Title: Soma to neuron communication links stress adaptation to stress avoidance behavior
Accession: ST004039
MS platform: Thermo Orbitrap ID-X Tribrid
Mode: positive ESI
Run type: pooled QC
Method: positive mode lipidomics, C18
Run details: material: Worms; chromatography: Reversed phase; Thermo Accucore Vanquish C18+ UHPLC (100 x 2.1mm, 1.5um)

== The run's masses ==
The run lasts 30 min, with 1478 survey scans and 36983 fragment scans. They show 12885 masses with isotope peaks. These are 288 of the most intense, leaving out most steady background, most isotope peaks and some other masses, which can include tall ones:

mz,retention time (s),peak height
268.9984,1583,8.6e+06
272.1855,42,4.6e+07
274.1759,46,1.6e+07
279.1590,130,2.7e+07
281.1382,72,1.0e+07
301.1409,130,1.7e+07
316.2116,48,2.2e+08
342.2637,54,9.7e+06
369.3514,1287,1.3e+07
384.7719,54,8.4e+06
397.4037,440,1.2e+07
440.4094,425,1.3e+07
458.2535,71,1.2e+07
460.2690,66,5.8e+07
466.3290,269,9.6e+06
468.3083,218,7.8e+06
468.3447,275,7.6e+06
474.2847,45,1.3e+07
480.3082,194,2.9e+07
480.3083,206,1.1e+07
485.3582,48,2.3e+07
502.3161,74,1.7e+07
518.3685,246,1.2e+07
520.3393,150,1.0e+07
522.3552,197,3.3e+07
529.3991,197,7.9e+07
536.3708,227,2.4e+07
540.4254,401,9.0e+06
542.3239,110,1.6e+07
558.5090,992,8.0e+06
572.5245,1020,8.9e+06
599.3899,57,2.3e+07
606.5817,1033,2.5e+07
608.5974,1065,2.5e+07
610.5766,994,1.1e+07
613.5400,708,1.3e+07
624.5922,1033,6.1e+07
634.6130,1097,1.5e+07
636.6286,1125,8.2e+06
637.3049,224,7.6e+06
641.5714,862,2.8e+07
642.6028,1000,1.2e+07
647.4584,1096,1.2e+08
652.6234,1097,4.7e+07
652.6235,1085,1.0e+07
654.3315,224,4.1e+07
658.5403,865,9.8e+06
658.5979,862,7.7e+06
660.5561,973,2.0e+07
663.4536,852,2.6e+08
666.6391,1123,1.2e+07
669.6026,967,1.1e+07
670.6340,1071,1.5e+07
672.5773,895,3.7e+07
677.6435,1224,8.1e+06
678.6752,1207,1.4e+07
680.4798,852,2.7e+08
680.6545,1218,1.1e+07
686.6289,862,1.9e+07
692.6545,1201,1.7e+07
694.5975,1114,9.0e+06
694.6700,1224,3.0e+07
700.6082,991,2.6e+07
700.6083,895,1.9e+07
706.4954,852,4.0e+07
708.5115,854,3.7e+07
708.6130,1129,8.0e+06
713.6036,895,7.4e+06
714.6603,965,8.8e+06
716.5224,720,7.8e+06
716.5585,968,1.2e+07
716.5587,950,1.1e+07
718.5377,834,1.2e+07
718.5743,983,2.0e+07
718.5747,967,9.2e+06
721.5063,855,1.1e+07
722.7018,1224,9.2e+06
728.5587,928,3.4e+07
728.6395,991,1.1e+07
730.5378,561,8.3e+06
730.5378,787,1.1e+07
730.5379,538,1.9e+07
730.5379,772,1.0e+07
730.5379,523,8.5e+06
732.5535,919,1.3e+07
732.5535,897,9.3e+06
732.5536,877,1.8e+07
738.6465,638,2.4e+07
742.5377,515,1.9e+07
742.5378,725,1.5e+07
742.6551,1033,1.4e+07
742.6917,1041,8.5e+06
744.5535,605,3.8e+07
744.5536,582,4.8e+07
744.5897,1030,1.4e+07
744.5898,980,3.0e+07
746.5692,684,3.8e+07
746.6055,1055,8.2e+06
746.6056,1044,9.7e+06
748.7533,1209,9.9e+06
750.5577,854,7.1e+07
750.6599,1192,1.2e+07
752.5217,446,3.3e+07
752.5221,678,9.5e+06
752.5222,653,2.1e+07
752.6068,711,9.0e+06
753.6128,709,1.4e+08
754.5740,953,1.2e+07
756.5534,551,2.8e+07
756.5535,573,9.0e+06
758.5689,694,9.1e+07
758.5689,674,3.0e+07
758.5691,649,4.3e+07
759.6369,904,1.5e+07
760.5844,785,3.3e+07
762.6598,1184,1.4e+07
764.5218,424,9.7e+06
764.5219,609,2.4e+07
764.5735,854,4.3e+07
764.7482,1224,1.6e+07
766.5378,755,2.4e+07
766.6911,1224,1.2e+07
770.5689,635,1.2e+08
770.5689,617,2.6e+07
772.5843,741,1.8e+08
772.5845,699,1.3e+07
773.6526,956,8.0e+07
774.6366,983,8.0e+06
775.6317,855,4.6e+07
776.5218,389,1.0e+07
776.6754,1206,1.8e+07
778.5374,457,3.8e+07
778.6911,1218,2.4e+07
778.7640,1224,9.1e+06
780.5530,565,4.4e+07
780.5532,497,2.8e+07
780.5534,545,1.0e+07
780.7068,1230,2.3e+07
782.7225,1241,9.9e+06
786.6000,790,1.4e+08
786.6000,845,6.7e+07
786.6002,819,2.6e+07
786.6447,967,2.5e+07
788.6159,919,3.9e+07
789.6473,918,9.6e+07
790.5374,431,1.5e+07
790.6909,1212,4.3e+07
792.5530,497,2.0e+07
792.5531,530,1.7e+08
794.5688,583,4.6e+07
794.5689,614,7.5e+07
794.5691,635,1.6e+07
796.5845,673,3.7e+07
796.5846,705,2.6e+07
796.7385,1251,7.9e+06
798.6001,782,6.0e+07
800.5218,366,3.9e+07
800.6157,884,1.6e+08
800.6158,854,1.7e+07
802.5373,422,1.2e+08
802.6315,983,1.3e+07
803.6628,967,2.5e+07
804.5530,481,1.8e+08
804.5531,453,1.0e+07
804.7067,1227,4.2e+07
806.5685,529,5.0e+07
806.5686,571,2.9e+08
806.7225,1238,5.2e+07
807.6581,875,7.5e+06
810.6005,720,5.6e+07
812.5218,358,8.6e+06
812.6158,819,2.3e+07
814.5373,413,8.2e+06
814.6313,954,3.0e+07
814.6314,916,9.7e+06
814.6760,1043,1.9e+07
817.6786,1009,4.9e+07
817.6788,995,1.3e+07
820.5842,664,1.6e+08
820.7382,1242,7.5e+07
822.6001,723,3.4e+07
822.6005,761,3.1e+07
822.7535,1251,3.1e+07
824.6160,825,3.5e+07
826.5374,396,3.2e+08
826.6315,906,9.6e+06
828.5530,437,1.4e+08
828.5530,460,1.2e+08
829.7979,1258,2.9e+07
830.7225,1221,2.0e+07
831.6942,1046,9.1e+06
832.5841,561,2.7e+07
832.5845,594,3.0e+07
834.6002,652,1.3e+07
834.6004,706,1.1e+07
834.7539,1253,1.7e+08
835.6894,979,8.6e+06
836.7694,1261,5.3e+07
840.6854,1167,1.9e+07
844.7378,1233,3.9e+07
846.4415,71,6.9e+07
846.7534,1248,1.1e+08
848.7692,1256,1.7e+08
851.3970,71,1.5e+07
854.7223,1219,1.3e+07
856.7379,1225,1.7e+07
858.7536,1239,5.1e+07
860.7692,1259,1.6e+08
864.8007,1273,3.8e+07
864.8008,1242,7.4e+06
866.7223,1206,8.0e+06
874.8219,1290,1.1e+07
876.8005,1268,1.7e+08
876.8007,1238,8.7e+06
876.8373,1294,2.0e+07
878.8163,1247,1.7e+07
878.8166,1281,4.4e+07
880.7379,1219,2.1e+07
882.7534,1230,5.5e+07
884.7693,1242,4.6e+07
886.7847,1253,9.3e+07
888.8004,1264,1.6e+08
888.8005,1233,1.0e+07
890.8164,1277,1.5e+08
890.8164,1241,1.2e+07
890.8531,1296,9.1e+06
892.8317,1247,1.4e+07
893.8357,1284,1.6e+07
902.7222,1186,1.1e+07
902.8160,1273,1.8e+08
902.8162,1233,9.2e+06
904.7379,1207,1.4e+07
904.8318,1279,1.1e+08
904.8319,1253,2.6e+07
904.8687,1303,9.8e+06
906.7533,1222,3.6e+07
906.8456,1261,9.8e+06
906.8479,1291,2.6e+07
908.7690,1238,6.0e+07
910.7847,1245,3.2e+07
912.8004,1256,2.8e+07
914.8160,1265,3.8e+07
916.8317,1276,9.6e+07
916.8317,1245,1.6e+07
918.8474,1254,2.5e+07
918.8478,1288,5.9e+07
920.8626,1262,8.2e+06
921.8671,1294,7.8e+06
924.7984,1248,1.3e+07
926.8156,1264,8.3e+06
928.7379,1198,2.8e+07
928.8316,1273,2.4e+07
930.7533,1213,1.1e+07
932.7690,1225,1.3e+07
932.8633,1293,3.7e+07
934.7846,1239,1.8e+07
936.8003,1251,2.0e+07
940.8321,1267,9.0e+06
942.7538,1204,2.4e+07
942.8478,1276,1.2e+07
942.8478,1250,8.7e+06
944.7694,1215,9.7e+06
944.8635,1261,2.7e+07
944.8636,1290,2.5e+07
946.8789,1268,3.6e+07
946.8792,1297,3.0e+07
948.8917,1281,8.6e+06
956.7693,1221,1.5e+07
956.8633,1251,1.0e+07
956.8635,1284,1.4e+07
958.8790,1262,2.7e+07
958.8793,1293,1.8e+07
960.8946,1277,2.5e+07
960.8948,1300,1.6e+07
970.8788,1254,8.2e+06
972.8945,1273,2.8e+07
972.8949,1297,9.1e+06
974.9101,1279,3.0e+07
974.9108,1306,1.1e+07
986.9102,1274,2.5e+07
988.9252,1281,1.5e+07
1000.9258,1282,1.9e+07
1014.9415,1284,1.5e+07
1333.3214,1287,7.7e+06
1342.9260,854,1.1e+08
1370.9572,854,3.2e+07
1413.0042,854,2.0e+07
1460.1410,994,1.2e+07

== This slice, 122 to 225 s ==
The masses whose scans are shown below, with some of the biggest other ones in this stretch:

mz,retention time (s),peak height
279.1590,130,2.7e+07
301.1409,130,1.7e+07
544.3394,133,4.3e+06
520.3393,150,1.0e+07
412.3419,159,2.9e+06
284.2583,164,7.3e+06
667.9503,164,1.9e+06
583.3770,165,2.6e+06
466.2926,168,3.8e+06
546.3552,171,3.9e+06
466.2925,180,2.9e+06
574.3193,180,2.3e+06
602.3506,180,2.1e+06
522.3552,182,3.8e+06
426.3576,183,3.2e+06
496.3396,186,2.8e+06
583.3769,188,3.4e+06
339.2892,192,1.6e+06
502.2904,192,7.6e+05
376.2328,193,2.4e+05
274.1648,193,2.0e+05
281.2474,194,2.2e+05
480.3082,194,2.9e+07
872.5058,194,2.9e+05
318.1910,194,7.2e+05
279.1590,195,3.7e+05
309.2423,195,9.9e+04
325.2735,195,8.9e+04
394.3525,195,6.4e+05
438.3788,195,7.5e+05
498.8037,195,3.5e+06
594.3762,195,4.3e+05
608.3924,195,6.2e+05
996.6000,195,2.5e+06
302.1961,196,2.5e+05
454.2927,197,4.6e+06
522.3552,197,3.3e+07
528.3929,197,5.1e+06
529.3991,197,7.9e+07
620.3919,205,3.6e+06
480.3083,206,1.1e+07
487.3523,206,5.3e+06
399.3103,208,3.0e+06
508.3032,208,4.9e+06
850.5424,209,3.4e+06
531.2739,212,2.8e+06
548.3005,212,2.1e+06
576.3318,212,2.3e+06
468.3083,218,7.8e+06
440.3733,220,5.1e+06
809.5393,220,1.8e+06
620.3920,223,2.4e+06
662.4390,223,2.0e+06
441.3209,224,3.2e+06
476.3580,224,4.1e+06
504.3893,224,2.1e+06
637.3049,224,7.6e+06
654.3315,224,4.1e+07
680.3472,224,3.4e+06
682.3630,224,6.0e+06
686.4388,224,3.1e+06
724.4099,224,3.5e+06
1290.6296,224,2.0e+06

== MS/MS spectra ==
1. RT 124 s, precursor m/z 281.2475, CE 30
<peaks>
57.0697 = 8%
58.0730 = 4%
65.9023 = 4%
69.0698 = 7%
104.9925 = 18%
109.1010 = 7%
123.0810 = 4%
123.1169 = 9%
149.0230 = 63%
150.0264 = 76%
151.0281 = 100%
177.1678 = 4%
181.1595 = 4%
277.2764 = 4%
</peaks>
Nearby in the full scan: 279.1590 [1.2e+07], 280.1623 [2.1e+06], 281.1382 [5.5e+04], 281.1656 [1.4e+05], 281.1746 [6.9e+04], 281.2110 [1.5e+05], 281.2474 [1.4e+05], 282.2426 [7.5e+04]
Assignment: Tentative composition C18H33O2+. This scan alone may not settle the call. Much of the strong signal is not assigned to this ion. The spectrum may be mixed.

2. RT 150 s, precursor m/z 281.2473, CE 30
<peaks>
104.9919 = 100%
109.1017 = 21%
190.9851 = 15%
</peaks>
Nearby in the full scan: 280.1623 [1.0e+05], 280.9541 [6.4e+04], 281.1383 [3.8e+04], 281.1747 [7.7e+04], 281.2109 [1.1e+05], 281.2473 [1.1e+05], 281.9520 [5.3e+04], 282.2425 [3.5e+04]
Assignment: Tentative composition C18H33O2+. This scan alone may not settle the call. Much of the strong signal is not assigned to this ion. The spectrum may be mixed.

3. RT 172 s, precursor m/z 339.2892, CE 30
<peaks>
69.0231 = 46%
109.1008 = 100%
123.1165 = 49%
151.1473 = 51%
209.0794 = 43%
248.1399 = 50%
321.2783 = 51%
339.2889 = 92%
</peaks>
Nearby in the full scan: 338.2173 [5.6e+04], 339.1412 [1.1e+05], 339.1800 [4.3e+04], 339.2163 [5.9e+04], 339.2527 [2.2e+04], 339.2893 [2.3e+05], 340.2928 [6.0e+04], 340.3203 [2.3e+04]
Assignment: Ion formula C21H39O3+; adduct and structure open. Possibly formed in the source.
Assigned peaks: 339.2889 = precursor; 321.2783 = C21H37O2+ loss of H2O; 151.1473 = C11H19+; 123.1165 = C9H15+; 109.1008 = C8H13+

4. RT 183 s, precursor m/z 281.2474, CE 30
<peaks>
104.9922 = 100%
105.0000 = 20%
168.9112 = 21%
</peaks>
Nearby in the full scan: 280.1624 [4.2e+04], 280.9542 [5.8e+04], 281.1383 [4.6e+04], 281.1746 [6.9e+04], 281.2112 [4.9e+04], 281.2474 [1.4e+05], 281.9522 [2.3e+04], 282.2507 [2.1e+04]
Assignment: Tentative composition C18H33O2+. This scan alone may not settle the call. Much of the strong signal is not assigned to this ion. The spectrum may be mixed.

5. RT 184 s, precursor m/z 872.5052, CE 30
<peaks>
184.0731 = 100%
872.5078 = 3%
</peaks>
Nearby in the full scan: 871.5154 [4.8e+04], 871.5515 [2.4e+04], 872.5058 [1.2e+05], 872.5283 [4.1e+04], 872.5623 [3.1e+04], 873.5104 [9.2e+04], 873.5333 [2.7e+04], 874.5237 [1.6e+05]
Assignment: Tentative composition C46H76NNaO11P+. This ion alone may not settle the call.

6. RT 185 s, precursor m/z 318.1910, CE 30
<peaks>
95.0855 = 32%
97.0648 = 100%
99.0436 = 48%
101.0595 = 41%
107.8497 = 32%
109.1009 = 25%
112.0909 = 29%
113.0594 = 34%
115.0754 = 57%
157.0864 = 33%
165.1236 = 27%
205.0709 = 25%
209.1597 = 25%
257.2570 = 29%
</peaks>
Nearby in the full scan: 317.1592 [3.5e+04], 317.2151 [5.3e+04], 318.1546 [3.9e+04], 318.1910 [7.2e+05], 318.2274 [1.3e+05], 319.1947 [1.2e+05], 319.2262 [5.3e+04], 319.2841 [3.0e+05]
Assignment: C15H28NO6+; most likely C15H24O6 as [M+NH4]+. No structure assigned. This scan alone may not settle the call.
Assigned peaks: 205.0709 = C8H13O6+; 157.0864 = C8H13O3+; 115.0754 = C6H11O2+; 113.0594 = C6H9O2+; 109.1009 = C8H13+; 101.0595 = C5H9O2+; 99.0436 = C5H7O2+; 97.0648 = C6H9O+; 95.0855 = C7H11+

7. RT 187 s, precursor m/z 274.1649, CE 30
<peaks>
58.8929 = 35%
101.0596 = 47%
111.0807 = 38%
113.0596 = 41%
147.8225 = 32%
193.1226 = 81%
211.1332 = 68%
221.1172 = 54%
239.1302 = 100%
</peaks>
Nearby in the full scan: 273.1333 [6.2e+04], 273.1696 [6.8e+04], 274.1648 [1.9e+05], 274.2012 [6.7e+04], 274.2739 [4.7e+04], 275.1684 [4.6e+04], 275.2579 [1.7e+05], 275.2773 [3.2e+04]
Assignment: C13H24NO5+; most likely C13H20O5 as [M+NH4]+. No structure assigned.
Assigned peaks: 221.1172 = C13H17O3+ loss of 2 H2O + NH3; 211.1332 = C12H19O3+ loss of CH5NO2; 193.1226 = C12H17O2+; 113.0596 = C6H9O2+; 111.0807 = C7H11O+; 101.0596 = C5H9O2+

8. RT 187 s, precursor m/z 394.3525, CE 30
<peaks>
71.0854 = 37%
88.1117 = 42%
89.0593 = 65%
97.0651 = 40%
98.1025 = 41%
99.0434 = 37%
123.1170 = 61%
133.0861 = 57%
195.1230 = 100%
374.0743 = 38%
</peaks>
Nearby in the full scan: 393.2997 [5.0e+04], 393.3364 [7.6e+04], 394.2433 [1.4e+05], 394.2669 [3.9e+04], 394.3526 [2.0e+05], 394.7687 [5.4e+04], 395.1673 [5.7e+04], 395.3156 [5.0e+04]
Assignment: Tentative composition C21H48NO5+. The spectrum may be mixed.
Assigned peaks: 195.1230 = C8H19O5+; 123.1170 = C9H15+; 99.0434 = C5H7O2+; 97.0651 = C6H9O+; 71.0854 = C5H11+

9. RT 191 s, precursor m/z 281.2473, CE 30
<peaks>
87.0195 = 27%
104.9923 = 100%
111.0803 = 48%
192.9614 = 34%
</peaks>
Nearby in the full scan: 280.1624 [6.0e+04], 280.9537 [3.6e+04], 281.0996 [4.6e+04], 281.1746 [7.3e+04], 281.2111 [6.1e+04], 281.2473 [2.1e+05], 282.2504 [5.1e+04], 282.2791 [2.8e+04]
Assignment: Tentative composition C18H33O2+. This scan alone may not settle the call. Much of the strong signal is not assigned to this ion. The spectrum may be mixed.

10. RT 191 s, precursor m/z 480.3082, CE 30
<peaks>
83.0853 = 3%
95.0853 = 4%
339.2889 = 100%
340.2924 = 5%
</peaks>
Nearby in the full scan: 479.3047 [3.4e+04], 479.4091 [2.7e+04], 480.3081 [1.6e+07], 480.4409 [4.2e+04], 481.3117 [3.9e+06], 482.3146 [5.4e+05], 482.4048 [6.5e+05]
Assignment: Fragments are those of a lysophosphatidylethanolamine. Mass fits LPE 18:1, C23H46NO7P, as [M+H]+.
Assigned peaks: 339.2889 = C21H39O3+; 95.0853 = C7H11+

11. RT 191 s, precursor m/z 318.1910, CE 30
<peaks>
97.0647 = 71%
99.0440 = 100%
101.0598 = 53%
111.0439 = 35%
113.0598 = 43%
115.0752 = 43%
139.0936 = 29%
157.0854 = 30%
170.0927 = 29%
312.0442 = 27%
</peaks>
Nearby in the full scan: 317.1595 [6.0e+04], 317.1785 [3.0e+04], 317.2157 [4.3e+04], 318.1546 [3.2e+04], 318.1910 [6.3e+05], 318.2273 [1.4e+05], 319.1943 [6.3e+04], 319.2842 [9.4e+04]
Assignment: Tentative composition C15H28NO6+.
Assigned peaks: 157.0854 = C8H13O3+; 115.0752 = C6H11O2+; 113.0598 = C6H9O2+; 111.0439 = C6H7O2+; 101.0598 = C5H9O2+; 99.0440 = C5H7O2+; 97.0647 = C6H9O+

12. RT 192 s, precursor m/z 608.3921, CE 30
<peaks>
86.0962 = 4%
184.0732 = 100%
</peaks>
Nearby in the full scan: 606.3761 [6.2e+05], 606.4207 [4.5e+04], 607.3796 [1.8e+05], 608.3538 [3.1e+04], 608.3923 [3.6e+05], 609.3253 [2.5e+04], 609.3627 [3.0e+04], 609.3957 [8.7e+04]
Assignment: Ion formula C30H59NO9P+; adduct and structure open. Class: Glycerophospholipids.
Assigned peaks: 184.0732 = C5H15NO4P+

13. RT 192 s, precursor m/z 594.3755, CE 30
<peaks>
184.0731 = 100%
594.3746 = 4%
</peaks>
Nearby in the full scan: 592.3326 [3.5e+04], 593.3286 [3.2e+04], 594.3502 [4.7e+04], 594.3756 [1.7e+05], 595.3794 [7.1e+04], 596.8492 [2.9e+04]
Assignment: Tentatively the lipid PC 21:1;O (C29H56NO9P, [M+H]+).
Assigned peaks: 594.3746 = precursor; 184.0731 = C5H15NO4P+

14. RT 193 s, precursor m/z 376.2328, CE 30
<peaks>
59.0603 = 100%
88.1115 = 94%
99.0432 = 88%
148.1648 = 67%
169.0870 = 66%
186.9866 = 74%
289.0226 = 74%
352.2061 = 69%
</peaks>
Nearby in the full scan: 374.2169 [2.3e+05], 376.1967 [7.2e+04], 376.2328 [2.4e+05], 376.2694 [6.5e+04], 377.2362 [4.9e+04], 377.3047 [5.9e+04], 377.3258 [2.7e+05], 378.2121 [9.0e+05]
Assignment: Ion formula C18H34NO7+; adduct and structure open. This scan alone may not settle the call.

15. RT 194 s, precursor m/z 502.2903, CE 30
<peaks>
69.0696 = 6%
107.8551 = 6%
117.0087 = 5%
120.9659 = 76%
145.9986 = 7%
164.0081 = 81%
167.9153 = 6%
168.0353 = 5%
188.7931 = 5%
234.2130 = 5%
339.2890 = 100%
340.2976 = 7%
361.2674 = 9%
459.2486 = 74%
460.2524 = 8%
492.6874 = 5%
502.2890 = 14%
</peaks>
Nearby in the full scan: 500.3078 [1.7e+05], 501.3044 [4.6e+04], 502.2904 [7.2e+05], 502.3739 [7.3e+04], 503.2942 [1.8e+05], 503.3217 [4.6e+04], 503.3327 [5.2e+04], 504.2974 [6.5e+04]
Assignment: Appears at about the same time as scan 10, and together they fit one molecule, C23H46NO7P, as [M+H]+ there and [M+Na]+ here. The ion is then C23H46NNaO7P+.
Assigned peaks: 502.2890 = precursor; 459.2486 = C21H41NaO7P+ loss of C2H5N; 339.2890 = C21H39O3+; 164.0081 = C2H8NNaO4P+; 69.0696 = C5H9+

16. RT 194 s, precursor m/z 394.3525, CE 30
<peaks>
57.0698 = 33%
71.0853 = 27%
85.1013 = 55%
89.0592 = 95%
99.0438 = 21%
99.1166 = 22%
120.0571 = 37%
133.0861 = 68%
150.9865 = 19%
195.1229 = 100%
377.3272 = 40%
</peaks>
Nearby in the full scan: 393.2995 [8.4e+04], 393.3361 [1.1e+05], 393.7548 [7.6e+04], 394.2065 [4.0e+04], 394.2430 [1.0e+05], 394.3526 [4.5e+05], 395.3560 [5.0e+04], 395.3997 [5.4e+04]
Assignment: C21H48NO5+; most likely C21H44O5 as [M+NH4]+. No structure assigned. Class: Organooxygen compounds.
Assigned peaks: 195.1229 = C8H19O5+; 99.1166 = C7H15+; 99.0438 = C5H7O2+; 85.1013 = C6H13+; 71.0853 = C5H11+; 57.0698 = C4H9+

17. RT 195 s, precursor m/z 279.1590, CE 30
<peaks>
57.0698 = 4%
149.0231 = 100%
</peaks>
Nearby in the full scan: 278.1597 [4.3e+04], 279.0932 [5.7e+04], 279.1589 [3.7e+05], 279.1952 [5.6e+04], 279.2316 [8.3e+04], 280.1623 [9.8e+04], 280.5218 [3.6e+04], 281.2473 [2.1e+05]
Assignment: C16H23O4+; most likely C16H22O4 as [M+H]+. No structure assigned.
Possible structures for C16H22O4 [M+H]+ (probability): Dibutyl phthalate, CCCCOC(=O)c1ccccc1C(=O)OCCCC, p=0.32; Diisobutyl phthalate, CC(C)COC(=O)c1ccccc1C(=O)OCC(C)C, p=0.07; Octyl hydrogen phthalate, CCCCCCCCOC(=O)c1ccccc1C(=O)O, p=0.03; not listed, p=0.58
Assigned peaks: 149.0231 = C8H5O3+; 57.0698 = C4H9+

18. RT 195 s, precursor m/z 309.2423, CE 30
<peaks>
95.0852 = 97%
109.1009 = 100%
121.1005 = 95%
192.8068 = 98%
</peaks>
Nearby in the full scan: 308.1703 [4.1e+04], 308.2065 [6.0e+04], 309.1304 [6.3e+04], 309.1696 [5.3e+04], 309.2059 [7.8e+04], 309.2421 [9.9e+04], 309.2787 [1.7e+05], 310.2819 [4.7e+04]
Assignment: Ion formula C19H33O3+; adduct and structure open.
Assigned peaks: 121.1005 = C9H13+; 109.1009 = C8H13+; 95.0852 = C7H11+

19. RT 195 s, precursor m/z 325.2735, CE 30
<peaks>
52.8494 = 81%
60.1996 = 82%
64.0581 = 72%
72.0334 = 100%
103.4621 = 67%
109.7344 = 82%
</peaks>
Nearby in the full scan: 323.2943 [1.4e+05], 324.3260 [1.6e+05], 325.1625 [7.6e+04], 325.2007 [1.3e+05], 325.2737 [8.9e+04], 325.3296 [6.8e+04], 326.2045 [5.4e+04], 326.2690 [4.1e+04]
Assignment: Tentative composition C20H37O3+. Possibly formed in the source. Much of the strong signal is not assigned to this ion. The spectrum may be mixed.

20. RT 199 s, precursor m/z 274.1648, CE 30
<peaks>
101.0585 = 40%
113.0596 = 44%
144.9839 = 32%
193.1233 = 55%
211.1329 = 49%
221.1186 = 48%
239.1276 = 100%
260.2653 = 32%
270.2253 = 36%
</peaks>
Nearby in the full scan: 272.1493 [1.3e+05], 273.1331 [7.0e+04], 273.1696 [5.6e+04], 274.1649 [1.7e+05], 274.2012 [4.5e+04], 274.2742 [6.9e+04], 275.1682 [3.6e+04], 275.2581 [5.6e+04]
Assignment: Ion formula C13H24NO5+; adduct and structure open. This scan alone may not settle the call.
Assigned peaks: 239.1276 = C13H19O4+ loss of H2O + NH3; 211.1329 = C12H19O3+ loss of CH5NO2; 113.0596 = C6H9O2+; 101.0585 = C5H9O2+

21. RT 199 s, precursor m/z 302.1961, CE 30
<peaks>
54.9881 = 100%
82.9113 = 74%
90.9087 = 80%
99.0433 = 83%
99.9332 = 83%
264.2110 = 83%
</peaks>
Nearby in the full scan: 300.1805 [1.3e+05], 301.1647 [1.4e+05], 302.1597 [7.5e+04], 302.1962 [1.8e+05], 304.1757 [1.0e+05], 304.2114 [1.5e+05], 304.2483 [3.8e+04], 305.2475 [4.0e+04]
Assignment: Tentative composition C15H28NO5+. Much of the strong signal is not assigned to this ion.

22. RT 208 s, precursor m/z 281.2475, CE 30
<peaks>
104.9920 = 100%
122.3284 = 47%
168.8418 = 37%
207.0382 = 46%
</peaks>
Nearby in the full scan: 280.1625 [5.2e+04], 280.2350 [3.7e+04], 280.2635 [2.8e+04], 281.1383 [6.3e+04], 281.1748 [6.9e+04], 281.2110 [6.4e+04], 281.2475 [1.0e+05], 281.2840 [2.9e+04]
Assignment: Tentative composition C18H33O2+. This ion alone may not settle the call. Much of the strong signal is not assigned to this ion. The spectrum may be mixed.

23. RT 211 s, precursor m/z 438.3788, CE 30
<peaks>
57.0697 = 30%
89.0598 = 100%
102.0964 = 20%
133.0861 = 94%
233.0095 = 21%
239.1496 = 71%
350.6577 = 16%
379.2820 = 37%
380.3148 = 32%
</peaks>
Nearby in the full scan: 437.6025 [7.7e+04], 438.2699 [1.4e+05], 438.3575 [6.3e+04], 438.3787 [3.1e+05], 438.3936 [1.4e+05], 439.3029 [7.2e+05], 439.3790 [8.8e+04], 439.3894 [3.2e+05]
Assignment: C23H52NO6+; most likely C23H48O6 as [M+NH4]+. No structure assigned. The spectrum may be mixed.
Possible structures for C23H48O6 [M+NH4]+ (probability): 2-[2-[2-[2-(2-tridecoxyethoxy)ethoxy]ethoxy]ethoxy]ethanol, CCCCCCCCCCCCCOCCOCCOCCOCCOCCO, p=0.15; CCCCCCCCCCCC(C)OCCOCCOCCOCCOCCO (in silico), p=0.05; not listed, p=0.80
Assigned peaks: 57.0697 = C4H9+

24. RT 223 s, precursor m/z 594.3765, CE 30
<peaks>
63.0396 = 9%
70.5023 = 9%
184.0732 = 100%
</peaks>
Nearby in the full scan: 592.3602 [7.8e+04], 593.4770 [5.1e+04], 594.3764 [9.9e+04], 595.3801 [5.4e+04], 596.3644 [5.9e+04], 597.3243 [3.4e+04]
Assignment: Tentatively the lipid PC 21:1;O (C29H56NO9P, [M+H]+). This scan alone may not settle the call.
Assigned peaks: 184.0732 = C5H15NO4P+

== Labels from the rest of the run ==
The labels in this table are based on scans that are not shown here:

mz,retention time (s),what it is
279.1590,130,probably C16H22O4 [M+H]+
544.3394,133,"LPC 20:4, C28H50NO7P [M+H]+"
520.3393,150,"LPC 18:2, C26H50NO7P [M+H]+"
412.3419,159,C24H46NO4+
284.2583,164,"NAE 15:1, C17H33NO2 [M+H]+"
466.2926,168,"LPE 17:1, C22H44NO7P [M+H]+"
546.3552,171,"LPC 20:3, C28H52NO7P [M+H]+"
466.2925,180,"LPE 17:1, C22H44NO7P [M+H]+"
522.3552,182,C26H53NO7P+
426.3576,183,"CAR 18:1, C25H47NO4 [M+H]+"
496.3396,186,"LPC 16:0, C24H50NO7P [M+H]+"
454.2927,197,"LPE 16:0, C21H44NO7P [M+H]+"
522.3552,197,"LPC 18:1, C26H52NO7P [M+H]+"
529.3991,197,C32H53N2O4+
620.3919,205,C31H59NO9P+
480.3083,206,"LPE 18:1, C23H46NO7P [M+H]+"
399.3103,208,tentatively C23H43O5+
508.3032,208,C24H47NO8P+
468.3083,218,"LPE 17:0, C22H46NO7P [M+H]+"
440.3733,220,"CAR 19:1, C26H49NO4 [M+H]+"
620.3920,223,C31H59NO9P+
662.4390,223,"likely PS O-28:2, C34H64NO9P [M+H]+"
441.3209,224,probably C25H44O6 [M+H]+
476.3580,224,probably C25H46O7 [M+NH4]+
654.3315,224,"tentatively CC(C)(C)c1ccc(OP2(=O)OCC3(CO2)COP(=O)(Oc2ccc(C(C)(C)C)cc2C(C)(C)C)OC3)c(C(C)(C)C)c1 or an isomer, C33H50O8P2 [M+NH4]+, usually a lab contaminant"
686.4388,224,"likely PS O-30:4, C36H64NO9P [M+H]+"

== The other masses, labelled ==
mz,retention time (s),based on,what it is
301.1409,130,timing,probably [M+Na]+ of the molecule that gives 279.1590 (C16H22O4)
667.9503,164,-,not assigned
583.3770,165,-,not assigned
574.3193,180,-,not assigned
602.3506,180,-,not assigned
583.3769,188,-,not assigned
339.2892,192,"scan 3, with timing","C21H39O3+, probably an in-source fragment of the molecule that gives 480.3082 (LPE 18:1)"
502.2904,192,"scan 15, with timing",probably [M+Na]+ of the molecule that gives 480.3082 (LPE 18:1)
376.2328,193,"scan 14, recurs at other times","probably C18H34NO7+ (perhaps background, or a peak's tail)"
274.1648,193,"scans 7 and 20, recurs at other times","probably C13H20O5 [M+NH4]+ (perhaps background, or a peak's tail)"
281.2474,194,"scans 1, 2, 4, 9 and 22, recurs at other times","tentatively C18H33O2+ (the spectrum may be mixed) (perhaps background, or a peak's tail)"
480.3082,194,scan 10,"LPE 18:1, C23H46NO7P [M+H]+"
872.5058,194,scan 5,tentatively C46H76NNaO11P+
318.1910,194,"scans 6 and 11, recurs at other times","probably C15H24O6 [M+NH4]+ (perhaps background, or a peak's tail)"
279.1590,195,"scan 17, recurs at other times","probably C16H22O4 [M+H]+ (perhaps background, or a peak's tail)"
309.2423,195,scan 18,C19H33O3+
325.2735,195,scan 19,tentatively C20H37O3+ (the spectrum may be mixed)
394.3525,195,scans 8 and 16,probably C21H44O5 [M+NH4]+
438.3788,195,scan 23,probably C23H48O6 [M+NH4]+ (the spectrum may be mixed)
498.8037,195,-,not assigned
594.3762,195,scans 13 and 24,"tentatively PC 21:1;O, C29H56NO9P [M+H]+"
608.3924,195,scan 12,C30H59NO9P+
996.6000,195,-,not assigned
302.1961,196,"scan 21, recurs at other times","tentatively C15H28NO5+ (the spectrum may be mixed) (perhaps background, or a peak's tail)"
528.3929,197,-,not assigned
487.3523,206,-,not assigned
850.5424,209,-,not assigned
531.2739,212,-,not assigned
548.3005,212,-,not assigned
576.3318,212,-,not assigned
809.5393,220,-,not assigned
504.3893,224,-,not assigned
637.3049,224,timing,"probably [M+H]+ of the molecule that gives 654.3315 (C33H50O8P2), usually a lab contaminant"
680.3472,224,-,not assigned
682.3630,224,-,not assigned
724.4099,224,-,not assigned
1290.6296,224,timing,"probably [2M+NH4]+ of the molecule that gives 654.3315 (C33H50O8P2), usually a lab contaminant"

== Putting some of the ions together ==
- At 130 s, 2 masses probably come from one molecule, C16H22O4: 279.1590 [M+H]+ and 301.1409 [M+Na]+.
- At 194 s, 3 masses probably come from one molecule, LPE 18:1 (C23H46NO7P): 480.3082 [M+H]+, 502.2904 [M+Na]+ and 339.2892 fragment.
- At 224 s, 3 masses probably come from one molecule, tentatively CC(C)(C)c1ccc(OP2(=O)OCC3(CO2)COP(=O)(Oc2ccc(C(C)(C)C)cc2C(C)(C)C)OC3)c(C(C)(C)C)c1 or an isomer (C33H50O8P2), usually a lab contaminant: 654.3315 [M+NH4]+, 637.3049 [M+H]+ and 1290.6296 [2M+NH4]+.